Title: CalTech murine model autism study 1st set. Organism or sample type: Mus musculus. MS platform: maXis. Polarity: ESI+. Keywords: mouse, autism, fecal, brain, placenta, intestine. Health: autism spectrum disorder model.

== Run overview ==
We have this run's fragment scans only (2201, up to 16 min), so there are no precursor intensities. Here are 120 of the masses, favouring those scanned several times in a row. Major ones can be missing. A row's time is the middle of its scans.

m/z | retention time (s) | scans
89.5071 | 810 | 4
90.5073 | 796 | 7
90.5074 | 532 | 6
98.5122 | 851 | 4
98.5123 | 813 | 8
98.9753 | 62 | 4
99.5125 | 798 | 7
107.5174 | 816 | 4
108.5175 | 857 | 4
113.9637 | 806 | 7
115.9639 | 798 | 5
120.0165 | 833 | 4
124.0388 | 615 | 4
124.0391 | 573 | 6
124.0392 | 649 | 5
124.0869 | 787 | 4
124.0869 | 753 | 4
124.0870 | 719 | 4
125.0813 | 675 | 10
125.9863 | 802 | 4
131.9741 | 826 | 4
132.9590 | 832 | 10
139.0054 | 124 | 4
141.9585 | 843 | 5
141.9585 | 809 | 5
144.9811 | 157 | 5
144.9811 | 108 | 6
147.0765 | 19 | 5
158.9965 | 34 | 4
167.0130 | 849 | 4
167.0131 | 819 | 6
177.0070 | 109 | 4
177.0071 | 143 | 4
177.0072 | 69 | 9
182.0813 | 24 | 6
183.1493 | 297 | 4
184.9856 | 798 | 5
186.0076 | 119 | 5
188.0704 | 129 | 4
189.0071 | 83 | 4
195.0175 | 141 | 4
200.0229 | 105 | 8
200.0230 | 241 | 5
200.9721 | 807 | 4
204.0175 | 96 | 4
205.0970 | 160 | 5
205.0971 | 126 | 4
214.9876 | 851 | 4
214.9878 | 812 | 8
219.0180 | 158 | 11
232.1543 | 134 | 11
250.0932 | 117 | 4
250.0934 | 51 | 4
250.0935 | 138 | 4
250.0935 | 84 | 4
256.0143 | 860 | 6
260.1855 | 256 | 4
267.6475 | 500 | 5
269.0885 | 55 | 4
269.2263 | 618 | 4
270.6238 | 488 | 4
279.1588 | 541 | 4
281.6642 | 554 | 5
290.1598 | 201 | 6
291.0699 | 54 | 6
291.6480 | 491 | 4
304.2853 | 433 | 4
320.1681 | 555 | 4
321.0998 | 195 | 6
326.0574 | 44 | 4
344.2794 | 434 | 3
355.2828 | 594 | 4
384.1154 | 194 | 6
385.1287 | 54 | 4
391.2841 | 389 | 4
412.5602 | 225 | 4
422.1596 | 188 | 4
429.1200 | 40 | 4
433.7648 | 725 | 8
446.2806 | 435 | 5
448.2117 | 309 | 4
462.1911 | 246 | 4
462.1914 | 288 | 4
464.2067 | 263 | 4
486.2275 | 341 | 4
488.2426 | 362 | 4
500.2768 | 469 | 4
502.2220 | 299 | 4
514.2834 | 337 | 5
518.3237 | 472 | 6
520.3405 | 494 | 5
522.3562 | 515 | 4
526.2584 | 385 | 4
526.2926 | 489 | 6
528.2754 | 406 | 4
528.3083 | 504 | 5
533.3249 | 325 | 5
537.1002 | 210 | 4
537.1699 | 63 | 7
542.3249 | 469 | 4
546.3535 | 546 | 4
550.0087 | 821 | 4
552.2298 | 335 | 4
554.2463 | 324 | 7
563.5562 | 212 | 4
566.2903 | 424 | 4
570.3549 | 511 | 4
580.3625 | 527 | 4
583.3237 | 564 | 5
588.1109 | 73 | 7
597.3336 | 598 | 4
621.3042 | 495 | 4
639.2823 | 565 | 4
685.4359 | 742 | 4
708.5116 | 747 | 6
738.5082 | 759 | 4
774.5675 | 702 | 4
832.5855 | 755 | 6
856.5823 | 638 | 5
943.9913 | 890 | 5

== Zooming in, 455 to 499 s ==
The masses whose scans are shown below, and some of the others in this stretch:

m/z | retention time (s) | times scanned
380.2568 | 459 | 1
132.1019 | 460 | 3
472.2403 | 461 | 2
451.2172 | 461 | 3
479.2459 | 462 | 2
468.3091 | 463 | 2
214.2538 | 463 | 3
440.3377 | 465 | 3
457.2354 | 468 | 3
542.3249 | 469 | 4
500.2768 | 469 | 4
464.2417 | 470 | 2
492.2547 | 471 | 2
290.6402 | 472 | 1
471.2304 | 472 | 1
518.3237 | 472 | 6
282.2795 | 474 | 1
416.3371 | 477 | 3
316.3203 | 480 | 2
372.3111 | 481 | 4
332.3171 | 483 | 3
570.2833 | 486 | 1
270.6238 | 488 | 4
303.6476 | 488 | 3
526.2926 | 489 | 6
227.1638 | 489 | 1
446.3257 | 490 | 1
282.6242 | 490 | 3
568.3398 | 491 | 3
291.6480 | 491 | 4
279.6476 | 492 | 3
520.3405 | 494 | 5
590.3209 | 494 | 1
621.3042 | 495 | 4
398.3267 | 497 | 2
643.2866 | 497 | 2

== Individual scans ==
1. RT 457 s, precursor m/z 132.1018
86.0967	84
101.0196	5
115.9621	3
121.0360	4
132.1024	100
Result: Ion C6H14NO2+, likely [M+H]+ of C6H13NO2; structure open. Estimated probability 0.98. Class: Carboxylic acids and derivatives.
Fragment ions: m/z 86.0967 C5H12N+; m/z 132.1024 C6H14NO2+ precursor

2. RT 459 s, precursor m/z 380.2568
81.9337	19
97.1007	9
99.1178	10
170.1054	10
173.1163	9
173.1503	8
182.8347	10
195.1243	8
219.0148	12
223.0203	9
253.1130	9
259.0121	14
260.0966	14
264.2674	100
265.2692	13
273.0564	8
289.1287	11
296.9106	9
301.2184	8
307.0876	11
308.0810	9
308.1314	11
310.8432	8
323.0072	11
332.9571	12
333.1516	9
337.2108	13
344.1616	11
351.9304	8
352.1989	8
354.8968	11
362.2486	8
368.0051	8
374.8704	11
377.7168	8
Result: Best ion formula, uncertain: C18H39NO5P+. Much of the strong signal is not assigned to this ion.

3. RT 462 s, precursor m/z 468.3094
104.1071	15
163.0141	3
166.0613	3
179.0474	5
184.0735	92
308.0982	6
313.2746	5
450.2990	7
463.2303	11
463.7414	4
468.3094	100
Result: Lipid: LPC 14:0 (C22H46NO7P, [M+H]+). The spectrum gives chain length, not branching or attachment site.
Fragment ions: m/z 104.1071 C5H14NO+; m/z 184.0735 C5H15NO4P+; m/z 313.2746 C19H37O3+; m/z 450.2990 C22H45NO6P+; m/z 468.3094 C22H47NO7P+ precursor

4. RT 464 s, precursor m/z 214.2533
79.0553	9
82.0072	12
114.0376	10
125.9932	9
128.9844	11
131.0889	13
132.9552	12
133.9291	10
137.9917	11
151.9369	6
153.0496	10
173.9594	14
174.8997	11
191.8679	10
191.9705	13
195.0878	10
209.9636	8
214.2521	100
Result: Best ion formula, uncertain: C14H32N+. This scan alone may not settle the call.

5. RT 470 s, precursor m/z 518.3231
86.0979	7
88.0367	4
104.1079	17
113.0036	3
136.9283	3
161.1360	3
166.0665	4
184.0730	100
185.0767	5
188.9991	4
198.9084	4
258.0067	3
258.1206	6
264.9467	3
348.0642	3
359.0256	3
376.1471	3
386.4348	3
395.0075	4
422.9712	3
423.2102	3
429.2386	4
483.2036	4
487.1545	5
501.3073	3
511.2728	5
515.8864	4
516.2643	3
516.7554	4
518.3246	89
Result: lysophosphatidylcholine; LPC 18:3; C26H48NO7P; [M+H]+. Double-bond position and branching are not determined.
Fragment ions: m/z 184.0730 C5H15NO4P+; m/z 518.3246 C26H49NO7P+ precursor

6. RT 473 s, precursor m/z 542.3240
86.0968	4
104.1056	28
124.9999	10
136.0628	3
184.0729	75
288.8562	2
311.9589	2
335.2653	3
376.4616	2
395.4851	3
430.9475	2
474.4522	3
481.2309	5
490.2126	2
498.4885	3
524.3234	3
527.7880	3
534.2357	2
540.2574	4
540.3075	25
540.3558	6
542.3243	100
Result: Level 3: LPC 20:5 | C28H48NO7P | [M+H]+. The chain is known only by its carbons and double bonds.
Fragment ions: m/z 86.0968 C5H12N+; m/z 104.1056 C5H14NO+; m/z 124.9999 C2H6O4P+; m/z 184.0729 C5H15NO4P+; m/z 542.3243 C28H49NO7P+ precursor

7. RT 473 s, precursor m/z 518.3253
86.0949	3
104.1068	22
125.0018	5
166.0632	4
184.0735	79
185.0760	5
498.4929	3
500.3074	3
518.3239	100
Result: lysophosphatidylcholine; LPC 18:3; C26H48NO7P; [M+H]+. The chain is known only by its carbons and double bonds.
Fragment ions: m/z 86.0949 C5H12N+; m/z 104.1068 C5H14NO+; m/z 166.0632 C5H13NO3P+; m/z 184.0735 C5H15NO4P+; m/z 518.3239 C26H49NO7P+ precursor

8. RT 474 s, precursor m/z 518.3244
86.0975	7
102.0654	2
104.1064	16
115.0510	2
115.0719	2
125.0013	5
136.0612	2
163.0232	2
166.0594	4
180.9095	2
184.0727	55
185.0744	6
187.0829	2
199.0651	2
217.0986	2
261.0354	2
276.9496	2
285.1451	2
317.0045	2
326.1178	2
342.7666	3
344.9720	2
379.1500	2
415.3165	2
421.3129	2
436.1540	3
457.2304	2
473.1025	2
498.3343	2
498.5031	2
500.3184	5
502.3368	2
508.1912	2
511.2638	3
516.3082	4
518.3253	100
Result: [M+H]+ of LPC 18:3, C26H48NO7P (rule-based lipid annotation). The chain is known only by its carbons and double bonds.
Fragment ions: m/z 104.1064 C5H14NO+; m/z 184.0727 C5H15NO4P+; m/z 217.0986 C10H18O3P+; m/z 285.1451 C11H26O6P+; m/z 518.3253 C26H49NO7P+ precursor

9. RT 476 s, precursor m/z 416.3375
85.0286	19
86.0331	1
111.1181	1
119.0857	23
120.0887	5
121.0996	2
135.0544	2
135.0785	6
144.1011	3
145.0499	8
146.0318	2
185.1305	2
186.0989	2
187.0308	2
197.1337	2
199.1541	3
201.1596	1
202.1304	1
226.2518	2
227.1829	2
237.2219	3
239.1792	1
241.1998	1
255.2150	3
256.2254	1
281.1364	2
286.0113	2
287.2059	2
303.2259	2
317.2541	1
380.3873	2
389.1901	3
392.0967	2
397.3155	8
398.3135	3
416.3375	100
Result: [M+H]+ of CAR 16:0;O, C23H45NO5 (rule-based lipid annotation). Only the carbons, unsaturation and extra oxygens of the chain are known.
Fragment ions: m/z 85.0286 C4H5O2+; m/z 119.0857 C9H11+; m/z 121.0996 C9H13+; m/z 144.1011 C7H14NO2+; m/z 145.0499 C6H9O4+; m/z 185.1305 C14H17+; m/z 226.2518 C15H32N+; m/z 237.2219 C16H29O+; m/z 256.2254 C15H30NO2+; m/z 416.3375 C23H46NO5+ precursor

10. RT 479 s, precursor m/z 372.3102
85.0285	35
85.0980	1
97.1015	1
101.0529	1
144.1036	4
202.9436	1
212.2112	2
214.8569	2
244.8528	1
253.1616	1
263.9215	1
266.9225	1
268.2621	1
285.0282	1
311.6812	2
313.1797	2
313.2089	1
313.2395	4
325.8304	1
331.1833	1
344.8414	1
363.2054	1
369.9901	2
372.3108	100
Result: Composition C21H42NO4+; not identified further. Estimated probability 1.00. Class: Fatty Acyls.
Fragment ions: m/z 85.0285 C4H5O2+; m/z 372.3108 C21H42NO4+ precursor

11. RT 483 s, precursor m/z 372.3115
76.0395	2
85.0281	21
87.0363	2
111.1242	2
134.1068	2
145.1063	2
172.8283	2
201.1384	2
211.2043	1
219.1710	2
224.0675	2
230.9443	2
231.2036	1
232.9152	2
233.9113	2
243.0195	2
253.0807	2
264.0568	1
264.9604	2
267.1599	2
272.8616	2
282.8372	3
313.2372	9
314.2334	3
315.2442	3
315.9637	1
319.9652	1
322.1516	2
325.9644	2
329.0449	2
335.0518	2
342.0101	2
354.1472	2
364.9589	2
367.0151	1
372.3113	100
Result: Composition C21H42NO4+; not identified further. Estimated probability 0.95.
Fragment ions: m/z 76.0395 C2H6NO2+; m/z 85.0281 C4H5O2+; m/z 211.2043 C14H27O+; m/z 313.2372 C18H33O4+; m/z 314.2334 C17H32NO4+; m/z 372.3113 C21H42NO4+ precursor

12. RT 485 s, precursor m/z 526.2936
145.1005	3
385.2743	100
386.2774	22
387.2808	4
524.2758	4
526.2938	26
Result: LPE 22:6, C27H44NO7P, [M+H]+; lysophosphatidylethanolamine by its class-specific fragments.
Fragment ions: m/z 385.2743 C25H37O3+; m/z 526.2938 C27H45NO7P+ precursor

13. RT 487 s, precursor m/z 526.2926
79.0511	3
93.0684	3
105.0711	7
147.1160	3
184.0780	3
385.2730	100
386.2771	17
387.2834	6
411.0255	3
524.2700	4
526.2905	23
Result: Lipid: LPE 22:6 (C27H44NO7P, [M+H]+). Double-bond position and branching are not determined.
Fragment ions: m/z 385.2730 C25H37O3+; m/z 526.2905 C27H45NO7P+ precursor

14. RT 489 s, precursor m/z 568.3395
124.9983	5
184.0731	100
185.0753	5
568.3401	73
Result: Composition C30H51NO7P+; not identified further. Estimated probability 0.99. Class: Glycerophospholipids.
Fragment ions: m/z 124.9983 C2H6O4P+; m/z 184.0731 C5H15NO4P+; m/z 568.3401 C30H51NO7P+ precursor

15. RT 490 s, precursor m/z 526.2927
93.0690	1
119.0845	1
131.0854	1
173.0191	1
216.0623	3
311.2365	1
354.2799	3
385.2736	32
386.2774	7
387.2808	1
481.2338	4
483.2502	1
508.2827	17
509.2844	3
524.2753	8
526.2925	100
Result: Fragments are those of a lysophosphatidylethanolamine. Mass fits LPE 22:6, C27H44NO7P, as [M+H]+. Double-bond position and branching are not determined.
Fragment ions: m/z 93.0690 C7H9+; m/z 173.0191 C3H10O6P+; m/z 216.0623 C5H15NO6P+; m/z 311.2365 C22H31O+; m/z 354.2799 C24H36NO+; m/z 385.2736 C25H37O3+; m/z 481.2338 C25H38O7P+; m/z 508.2827 C27H43NO6P+; m/z 526.2925 C27H45NO7P+ precursor

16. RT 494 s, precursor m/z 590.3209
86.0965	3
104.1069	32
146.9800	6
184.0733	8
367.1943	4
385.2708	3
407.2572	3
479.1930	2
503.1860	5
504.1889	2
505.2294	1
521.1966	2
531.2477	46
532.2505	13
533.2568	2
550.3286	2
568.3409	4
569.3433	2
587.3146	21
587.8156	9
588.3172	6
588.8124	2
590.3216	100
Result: Probably LPC 22:6, C30H50NO7P, as [M+Na]+. Estimated probability 0.82.
Fragment ions: m/z 86.0965 C5H12N+; m/z 104.1069 C5H14NO+; m/z 146.9800 C2H5NaO4P+; m/z 531.2477 C27H41NaO7P+; m/z 590.3216 C30H50NNaO7P+ precursor

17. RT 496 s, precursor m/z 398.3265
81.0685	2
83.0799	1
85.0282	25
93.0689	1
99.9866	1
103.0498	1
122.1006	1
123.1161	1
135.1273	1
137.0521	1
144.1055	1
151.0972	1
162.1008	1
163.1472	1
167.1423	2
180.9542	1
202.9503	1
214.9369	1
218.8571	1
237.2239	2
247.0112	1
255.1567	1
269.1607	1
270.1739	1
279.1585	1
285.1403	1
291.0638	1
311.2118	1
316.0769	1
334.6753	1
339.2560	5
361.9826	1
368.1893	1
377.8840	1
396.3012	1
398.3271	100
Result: Composition C23H44NO4+; not identified further. Estimated probability 0.98.
Fragment ions: m/z 81.0685 C6H9+; m/z 85.0282 C4H5O2+; m/z 123.1161 C9H15+; m/z 167.1423 C11H19O+; m/z 255.1567 C14H23O4+; m/z 398.3271 C23H44NO4+ precursor

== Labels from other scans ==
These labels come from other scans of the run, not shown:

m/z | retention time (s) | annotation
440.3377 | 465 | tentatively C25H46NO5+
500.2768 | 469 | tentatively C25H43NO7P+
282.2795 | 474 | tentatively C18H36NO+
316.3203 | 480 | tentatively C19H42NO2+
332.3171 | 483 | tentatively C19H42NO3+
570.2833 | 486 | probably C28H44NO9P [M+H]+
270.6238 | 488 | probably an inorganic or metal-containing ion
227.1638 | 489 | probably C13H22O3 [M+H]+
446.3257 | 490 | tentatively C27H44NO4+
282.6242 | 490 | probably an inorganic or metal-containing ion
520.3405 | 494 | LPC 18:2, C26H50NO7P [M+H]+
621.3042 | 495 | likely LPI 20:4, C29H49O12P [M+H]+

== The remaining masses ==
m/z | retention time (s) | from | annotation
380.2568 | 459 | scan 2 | tentatively C18H39NO5P+ (the spectrum may be mixed)
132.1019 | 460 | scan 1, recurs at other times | probably C6H13NO2 [M+H]+ (perhaps background, or a peak's tail)
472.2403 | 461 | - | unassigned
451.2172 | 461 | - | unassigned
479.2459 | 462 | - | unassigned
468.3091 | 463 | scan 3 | LPC 14:0, C22H46NO7P [M+H]+
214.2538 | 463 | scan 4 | tentatively C14H32N+
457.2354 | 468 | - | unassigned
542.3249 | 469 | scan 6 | LPC 20:5, C28H48NO7P [M+H]+
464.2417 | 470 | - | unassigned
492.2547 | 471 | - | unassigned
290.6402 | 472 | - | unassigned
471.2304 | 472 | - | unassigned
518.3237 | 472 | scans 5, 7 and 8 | LPC 18:3, C26H48NO7P [M+H]+
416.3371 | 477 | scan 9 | CAR 16:0;O, C23H45NO5 [M+H]+
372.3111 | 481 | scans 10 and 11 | C21H42NO4+
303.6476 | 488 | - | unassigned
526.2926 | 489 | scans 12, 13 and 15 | LPE 22:6, C27H44NO7P [M+H]+
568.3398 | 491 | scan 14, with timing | probably [M+H]+ of the molecule that gives 590.3209 (likely LPC 22:6)
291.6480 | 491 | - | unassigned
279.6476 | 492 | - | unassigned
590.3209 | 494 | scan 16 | likely LPC 22:6, C30H50NO7P [M+Na]+
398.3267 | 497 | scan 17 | C23H44NO4+
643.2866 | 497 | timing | probably [M+Na]+ of the molecule that gives 621.3042 (likely LPI 20:4)

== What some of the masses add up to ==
- At 494 s, 2 masses probably come from one molecule, likely LPC 22:6 (C30H50NO7P): 590.3209 [M+Na]+ and 568.3398 [M+H]+.
- At 495 s, 2 masses probably come from one molecule, likely LPI 20:4 (C29H49O12P): 621.3042 [M+H]+ and 643.2866 [M+Na]+.